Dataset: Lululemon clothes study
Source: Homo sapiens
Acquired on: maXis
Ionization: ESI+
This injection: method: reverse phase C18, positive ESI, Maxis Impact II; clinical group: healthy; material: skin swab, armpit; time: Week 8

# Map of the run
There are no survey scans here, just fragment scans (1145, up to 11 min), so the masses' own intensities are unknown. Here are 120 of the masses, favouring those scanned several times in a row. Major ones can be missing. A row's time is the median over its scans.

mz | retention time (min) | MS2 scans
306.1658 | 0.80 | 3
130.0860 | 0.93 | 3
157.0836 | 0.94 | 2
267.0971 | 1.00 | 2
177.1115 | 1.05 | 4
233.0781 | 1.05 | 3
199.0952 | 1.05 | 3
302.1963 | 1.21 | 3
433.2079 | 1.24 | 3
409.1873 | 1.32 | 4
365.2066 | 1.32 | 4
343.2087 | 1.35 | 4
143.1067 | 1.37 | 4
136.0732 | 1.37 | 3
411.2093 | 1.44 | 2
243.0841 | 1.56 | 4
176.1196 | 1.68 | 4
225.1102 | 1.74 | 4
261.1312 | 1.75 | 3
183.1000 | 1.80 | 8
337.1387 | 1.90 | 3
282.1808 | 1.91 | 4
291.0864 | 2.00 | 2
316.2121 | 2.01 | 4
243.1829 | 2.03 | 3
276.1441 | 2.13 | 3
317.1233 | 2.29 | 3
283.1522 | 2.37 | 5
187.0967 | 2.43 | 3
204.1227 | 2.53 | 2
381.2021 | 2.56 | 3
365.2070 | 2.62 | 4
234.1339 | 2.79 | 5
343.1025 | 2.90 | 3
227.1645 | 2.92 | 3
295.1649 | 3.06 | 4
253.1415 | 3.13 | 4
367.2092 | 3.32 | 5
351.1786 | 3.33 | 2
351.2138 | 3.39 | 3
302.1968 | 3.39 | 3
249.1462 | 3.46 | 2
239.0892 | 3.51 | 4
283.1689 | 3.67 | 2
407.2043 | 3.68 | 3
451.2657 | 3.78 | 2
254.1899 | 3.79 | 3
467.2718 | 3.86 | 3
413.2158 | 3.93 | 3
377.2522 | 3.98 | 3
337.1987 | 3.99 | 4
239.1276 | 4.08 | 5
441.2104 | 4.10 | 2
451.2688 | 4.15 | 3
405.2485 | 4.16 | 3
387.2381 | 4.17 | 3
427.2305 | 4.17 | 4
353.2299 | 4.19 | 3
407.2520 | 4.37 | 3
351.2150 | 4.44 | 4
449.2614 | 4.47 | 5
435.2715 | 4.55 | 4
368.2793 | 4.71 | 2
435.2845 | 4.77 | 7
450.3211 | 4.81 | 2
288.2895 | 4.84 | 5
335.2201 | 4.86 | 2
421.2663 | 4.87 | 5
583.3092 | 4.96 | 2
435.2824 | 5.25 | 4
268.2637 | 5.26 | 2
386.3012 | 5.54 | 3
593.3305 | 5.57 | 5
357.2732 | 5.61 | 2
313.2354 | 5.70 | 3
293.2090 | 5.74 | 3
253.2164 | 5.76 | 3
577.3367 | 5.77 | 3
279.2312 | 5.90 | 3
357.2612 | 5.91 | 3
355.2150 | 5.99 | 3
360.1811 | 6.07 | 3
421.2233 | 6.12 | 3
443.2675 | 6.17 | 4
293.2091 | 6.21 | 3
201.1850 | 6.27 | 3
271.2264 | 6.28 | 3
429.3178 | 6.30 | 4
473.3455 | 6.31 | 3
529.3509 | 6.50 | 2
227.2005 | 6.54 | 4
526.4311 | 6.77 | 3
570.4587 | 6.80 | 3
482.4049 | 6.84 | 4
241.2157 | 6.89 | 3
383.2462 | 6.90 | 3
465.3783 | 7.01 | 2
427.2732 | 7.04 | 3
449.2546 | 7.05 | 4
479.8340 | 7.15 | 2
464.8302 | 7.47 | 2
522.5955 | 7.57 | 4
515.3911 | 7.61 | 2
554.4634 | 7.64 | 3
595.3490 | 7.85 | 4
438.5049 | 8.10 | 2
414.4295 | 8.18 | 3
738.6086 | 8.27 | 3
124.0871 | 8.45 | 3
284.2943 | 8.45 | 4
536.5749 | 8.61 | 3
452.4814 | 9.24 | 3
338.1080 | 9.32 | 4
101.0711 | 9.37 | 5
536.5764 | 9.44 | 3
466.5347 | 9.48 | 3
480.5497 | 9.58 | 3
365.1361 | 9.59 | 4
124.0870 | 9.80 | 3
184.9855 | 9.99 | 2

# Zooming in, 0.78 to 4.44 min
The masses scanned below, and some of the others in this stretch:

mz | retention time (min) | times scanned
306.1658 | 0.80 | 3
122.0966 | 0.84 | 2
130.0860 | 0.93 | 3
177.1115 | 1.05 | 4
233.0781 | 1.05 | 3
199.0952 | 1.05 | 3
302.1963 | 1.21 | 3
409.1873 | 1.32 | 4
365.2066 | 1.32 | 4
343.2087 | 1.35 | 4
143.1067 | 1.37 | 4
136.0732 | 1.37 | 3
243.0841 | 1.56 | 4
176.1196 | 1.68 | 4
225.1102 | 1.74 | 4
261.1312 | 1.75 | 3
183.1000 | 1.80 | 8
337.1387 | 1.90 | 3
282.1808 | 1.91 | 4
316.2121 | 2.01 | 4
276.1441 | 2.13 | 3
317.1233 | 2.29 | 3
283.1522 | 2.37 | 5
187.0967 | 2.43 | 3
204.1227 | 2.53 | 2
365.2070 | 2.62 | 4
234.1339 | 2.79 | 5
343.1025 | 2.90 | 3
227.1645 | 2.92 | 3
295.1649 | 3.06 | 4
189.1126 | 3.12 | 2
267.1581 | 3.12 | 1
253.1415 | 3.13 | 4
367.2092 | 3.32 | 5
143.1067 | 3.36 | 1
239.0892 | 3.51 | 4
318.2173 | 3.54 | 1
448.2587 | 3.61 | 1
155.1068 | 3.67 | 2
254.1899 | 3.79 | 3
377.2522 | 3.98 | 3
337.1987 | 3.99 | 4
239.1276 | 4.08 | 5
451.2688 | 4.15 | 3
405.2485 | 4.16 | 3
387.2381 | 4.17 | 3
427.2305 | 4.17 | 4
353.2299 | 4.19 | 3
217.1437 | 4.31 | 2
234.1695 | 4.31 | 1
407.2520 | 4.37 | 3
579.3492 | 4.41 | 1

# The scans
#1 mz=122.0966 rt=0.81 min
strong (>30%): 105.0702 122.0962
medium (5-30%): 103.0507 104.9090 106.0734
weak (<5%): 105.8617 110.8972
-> The ion is C8H12N+. (p = 1.00).
Peaks: 105.0702 C8H9+; 122.0962 precursor

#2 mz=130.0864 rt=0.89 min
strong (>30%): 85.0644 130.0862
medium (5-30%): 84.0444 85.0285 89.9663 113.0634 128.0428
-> The ion is C6H12NO2+. (p = 0.99).
Peaks: 84.0444 C4H6NO+; 85.0285 C4H5O2+; 85.0644 C5H9O+; 130.0862 precursor

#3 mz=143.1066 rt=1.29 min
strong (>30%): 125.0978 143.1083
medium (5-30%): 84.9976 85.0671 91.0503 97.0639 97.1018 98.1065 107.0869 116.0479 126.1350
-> C8H15O2+; most likely C8H14O2 as [M+H]+. No structure assigned. (p = 0.95).
Peaks: 97.0639 C6H9O+; 97.1018 C7H13+; 107.0869 C8H11+; 125.0978 C8H13O+; 143.1083 precursor
Chance of each structure for C8H14O2 [M+H]+: CCCC1CCCC(=O)O1 (0.26); 4,6-dimethyloxepan-2-one, CC1COC(=O)CC(C)C1 (0.10); 5,7-dimethyloxepan-2-one, CC1CCC(=O)OC(C)C1 (0.07); something else (0.57)

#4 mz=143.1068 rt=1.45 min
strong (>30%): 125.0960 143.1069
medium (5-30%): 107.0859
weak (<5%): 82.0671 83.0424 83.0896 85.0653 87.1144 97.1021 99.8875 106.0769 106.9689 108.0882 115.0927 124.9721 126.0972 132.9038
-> C8H15O2+; most likely C8H14O2 as [M+H]+. No structure assigned. (p = 0.94).
Peaks: 85.0653 C5H9O+; 97.1021 C7H13+; 107.0859 C8H11+; 125.0960 C8H13O+; 143.1069 precursor
Chance of each structure for C8H14O2 [M+H]+: CCCC1CCCC(=O)O1 (0.24); gamma-Octanolactone, CCCCC1CCC(=O)O1 (0.12); something else (0.64)

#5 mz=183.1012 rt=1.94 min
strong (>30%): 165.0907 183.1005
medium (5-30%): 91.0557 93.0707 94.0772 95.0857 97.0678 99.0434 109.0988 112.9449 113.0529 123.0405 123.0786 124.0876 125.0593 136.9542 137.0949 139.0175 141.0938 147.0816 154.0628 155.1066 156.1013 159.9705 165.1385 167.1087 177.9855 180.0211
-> The ion is C10H15O3+. (p = 1.00).
Peaks: 91.0557 C7H7+; 93.0707 C7H9+; 95.0857 C7H11+; 99.0434 C5H7O2+; 123.0786 C8H11O+; 125.0593 C7H9O2+; 137.0949 C9H13O+; 147.0816 C10H11O+; 155.1066 C9H15O2+; 165.0907 C10H13O2+; 183.1005 precursor

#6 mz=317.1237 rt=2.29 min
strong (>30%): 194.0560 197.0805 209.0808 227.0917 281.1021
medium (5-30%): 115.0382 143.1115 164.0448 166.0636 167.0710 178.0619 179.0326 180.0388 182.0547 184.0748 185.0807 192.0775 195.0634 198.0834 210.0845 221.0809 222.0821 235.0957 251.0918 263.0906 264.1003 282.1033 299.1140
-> The ion is C14H21O8+. May be an in-source fragment. (p = 0.98).
Peaks: 115.0382 C5H7O3+; 167.0710 C9H11O3+; 185.0807 C9H13O4+; 195.0634 C10H11O4+; 197.0805 C10H13O4+; 209.0808 C11H13O4+; 221.0809 C12H13O4+; 227.0917 C11H15O5+; 235.0957 C13H15O4+; 251.0918 C13H15O5+; 263.0906 C14H15O5+; 281.1021 C14H17O6+; 299.1140 C14H19O7+

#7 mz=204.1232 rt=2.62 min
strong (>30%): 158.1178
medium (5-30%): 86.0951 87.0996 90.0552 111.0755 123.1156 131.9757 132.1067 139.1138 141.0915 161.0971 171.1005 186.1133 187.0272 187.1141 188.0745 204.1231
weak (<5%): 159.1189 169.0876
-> The ion is C9H18NO4+. (p = 0.92).
Peaks: 86.0951 C5H12N+; 90.0552 C3H8NO2+; 141.0915 C8H13O2+; 158.1178 C8H16NO2+; 186.1133 C9H16NO3+; 204.1231 precursor

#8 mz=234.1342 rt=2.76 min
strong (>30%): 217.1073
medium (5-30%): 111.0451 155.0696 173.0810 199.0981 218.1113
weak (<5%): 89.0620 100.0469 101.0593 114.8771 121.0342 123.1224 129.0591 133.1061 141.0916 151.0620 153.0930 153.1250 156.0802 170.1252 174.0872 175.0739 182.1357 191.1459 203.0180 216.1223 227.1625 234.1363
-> The ion is C10H20NO5+. (p = 1.00).
Peaks: 111.0451 C6H7O2+; 155.0696 C8H11O3+; 173.0810 C8H13O4+; 199.0981 C10H15O4+; 217.1073 C10H17O5+; 234.1363 precursor

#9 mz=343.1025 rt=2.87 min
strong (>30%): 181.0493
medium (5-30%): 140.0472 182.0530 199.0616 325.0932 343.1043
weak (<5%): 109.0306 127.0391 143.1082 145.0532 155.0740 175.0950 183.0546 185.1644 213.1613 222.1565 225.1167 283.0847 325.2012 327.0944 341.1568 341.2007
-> The ion is C15H19O9+. (p = 1.00).
Peaks: 181.0493 C9H9O4+; 199.0616 C9H11O5+; 325.0932 C15H17O8+; 343.1043 precursor

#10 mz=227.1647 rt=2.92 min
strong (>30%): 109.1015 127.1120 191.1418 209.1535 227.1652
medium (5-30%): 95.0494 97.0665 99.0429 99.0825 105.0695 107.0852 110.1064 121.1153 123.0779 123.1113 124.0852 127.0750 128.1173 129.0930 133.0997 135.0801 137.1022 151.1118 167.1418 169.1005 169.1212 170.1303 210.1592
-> The ion is C13H23O3+. (p = 1.00).
Peaks: 95.0494 C6H7O+; 97.0665 C6H9O+; 99.0429 C5H7O2+; 105.0695 C8H9+; 107.0852 C8H11+; 109.1015 C8H13+; 127.0750 C7H11O2+; 127.1120 C8H15O+; 133.0997 C10H13+; 151.1118 C10H15O+; 167.1418 C11H19O+; 169.1212 C10H17O2+; 191.1418 C13H19O+; 209.1535 C13H21O2+; 227.1652 precursor

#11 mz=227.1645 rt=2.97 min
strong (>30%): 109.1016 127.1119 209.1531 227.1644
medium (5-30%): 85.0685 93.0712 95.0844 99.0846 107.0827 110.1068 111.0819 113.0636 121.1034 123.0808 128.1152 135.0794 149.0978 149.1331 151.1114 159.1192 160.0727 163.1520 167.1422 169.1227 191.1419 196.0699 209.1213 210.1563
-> The ion is C13H23O3+. (p = 1.00).
Peaks: 93.0712 C7H9+; 95.0844 C7H11+; 109.1016 C8H13+; 111.0819 C7H11O+; 123.0808 C8H11O+; 127.1119 C8H15O+; 149.0978 C10H13O+; 149.1331 C11H17+; 151.1114 C10H15O+; 167.1422 C11H19O+; 169.1227 C10H17O2+; 191.1419 C13H19O+; 209.1531 C13H21O2+; 227.1644 precursor

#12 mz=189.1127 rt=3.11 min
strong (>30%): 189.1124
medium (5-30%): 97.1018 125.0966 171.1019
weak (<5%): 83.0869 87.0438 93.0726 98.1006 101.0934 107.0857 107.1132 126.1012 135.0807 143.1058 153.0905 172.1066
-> [M+H]+ of Azelaic acid (C9H16O4); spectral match. C(CCCC(=O)O)CCCC(=O)O.
Peaks: 83.0869 C6H11+; 97.1018 C7H13+; 107.0857 C8H11+; 125.0966 C8H13O+; 135.0807 C9H11O+; 143.1058 C8H15O2+; 153.0905 C9H13O2+; 171.1019 C9H15O3+; 189.1124 precursor

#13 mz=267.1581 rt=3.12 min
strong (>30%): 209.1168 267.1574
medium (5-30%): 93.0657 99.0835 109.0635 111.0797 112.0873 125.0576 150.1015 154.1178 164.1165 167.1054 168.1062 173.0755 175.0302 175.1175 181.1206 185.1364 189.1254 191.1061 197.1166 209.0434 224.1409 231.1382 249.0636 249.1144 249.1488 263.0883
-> The ion is C15H23O4+. (p = 0.91).
Peaks: 109.0635 C7H9O+; 111.0797 C7H11O+; 167.1054 C10H15O2+; 181.1206 C11H17O2+; 189.1254 C13H17O+; 191.1061 C12H15O2+; 197.1166 C11H17O3+; 209.1168 C12H17O3+; 231.1382 C15H19O2+; 249.1488 C15H21O3+; 267.1574 precursor

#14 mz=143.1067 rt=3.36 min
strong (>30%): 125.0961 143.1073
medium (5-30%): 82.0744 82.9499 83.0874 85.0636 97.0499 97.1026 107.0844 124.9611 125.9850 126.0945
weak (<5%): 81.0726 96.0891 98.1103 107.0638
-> C8H15O2+; most likely C8H14O2 as [M+H]+. No structure assigned. (p = 0.95).
Peaks: 83.0874 C6H11+; 85.0636 C5H9O+; 97.1026 C7H13+; 107.0844 C8H11+; 125.0961 C8H13O+; 143.1073 precursor
Chance of each structure for C8H14O2 [M+H]+: CCCC1CCCC(=O)O1 (0.20); gamma-Octanolactone, CCCCC1CCC(=O)O1 (0.12); something else (0.68)

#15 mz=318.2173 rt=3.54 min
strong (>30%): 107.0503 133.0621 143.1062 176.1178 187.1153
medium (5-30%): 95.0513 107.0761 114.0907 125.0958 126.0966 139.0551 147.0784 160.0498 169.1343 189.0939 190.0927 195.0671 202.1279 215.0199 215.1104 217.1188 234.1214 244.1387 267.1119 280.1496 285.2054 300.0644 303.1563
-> Candidate ion formulas, none certain: C18H28N3O2+ 0.22.

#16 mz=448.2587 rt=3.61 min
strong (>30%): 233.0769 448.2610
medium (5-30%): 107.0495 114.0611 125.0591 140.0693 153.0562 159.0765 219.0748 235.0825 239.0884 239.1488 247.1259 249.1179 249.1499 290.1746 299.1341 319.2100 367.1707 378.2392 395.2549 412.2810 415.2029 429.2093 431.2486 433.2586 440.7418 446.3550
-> Precursor loses HCl to 412.2810.

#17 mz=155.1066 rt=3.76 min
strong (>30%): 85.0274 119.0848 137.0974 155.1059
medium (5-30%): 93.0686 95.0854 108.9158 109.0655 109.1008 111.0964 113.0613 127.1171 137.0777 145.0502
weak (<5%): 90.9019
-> The ion is C9H15O2+. (p = 1.00). Class: Lactones.
Peaks: 85.0274 C4H5O2+; 93.0686 C7H9+; 95.0854 C7H11+; 109.0655 C7H9O+; 109.1008 C8H13+; 113.0613 C6H9O2+; 119.0848 C9H11+; 137.0974 C9H13O+; 155.1059 precursor

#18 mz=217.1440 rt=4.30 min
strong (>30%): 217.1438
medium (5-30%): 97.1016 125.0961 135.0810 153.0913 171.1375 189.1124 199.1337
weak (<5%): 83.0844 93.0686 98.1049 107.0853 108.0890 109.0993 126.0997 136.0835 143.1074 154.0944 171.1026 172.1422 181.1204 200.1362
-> The ion is C11H21O4+. (p = 1.00).
Peaks: 83.0844 C6H11+; 93.0686 C7H9+; 97.1016 C7H13+; 107.0853 C8H11+; 125.0961 C8H13O+; 135.0810 C9H11O+; 143.1074 C8H15O2+; 153.0913 C9H13O2+; 171.1026 C9H15O3+; 171.1375 C10H19O2+; 189.1124 C9H17O4+; 199.1337 C11H19O3+; 217.1438 precursor

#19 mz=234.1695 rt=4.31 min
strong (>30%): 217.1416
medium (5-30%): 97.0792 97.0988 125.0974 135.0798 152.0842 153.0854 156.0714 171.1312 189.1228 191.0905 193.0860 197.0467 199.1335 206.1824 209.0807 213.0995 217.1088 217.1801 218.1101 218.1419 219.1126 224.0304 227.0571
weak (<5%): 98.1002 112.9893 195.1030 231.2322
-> Tentatively azelaic acid monoethyl ester, CCOC(=O)CCCCCCCC(=O)O (C11H20O4, [M+NH4]+). This scan alone may not settle the call. (p = 0.62).
Peaks: 125.0974 C8H13O+; 135.0798 C9H11O+; 199.1335 C11H19O3+; 217.1416 C11H21O4+
Chance of each structure for C11H20O4 [M+NH4]+: azelaic acid monoethyl ester, CCOC(=O)CCCCCCCC(=O)O (0.62); something else (0.38)

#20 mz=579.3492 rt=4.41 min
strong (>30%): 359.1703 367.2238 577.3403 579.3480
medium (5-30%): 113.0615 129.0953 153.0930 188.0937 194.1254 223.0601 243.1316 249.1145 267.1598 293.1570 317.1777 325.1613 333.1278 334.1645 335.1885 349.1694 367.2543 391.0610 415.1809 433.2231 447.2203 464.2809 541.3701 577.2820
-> Low-mass fragments fit 113.0615 C6H9O2+.

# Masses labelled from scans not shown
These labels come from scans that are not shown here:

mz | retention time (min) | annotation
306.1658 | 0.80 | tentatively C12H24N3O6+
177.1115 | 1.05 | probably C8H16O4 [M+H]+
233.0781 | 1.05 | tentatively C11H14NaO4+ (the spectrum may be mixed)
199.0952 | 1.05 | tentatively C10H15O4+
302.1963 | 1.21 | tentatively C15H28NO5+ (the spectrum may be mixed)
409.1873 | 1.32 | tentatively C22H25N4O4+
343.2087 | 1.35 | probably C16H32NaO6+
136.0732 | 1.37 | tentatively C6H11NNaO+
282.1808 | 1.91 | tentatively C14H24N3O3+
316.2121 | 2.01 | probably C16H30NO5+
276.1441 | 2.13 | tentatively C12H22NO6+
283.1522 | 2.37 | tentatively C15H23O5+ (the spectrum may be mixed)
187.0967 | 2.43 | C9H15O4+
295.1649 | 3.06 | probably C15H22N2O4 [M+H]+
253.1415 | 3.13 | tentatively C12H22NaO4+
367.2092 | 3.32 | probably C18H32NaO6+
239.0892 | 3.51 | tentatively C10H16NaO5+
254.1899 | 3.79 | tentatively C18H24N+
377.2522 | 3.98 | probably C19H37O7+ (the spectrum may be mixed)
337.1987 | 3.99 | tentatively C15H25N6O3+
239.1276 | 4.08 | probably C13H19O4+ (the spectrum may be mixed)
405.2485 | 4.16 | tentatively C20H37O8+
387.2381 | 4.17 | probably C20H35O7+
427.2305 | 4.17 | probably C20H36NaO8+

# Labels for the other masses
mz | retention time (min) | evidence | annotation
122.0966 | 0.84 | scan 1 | C8H12N+
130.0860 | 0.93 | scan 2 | C6H12NO2+
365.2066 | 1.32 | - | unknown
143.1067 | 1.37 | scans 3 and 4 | probably C8H14O2 [M+H]+
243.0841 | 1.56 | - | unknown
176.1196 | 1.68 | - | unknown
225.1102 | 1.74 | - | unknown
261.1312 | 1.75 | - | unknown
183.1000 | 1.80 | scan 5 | C10H15O3+
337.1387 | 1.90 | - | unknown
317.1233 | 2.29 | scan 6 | C14H21O8+
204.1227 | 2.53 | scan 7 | C9H18NO4+
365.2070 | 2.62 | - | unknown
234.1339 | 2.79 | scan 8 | C10H20NO5+
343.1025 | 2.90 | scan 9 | C15H19O9+
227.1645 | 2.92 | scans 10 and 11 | C13H23O3+
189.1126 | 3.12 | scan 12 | putatively Azelaic acid, C9H16O4 [M+H]+
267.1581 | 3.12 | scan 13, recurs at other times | C15H23O4+ (perhaps background, or a peak's tail)
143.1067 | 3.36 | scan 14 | probably C8H14O2 [M+H]+
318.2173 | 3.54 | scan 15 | unknown
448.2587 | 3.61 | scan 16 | unknown
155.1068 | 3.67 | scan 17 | C9H15O2+
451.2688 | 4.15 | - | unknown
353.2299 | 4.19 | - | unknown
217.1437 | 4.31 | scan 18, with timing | probably [M+H]+ of the molecule that gives 234.1695 (tentatively azelaic acid monoethyl ester)
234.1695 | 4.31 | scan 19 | tentatively azelaic acid monoethyl ester, C11H20O4 [M+NH4]+
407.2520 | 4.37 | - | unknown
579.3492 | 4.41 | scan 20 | unknown

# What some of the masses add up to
- At 4.31 min, 2 masses probably come from one molecule, tentatively azelaic acid monoethyl ester (C11H20O4): 234.1695 [M+NH4]+ and 217.1437 [M+H]+.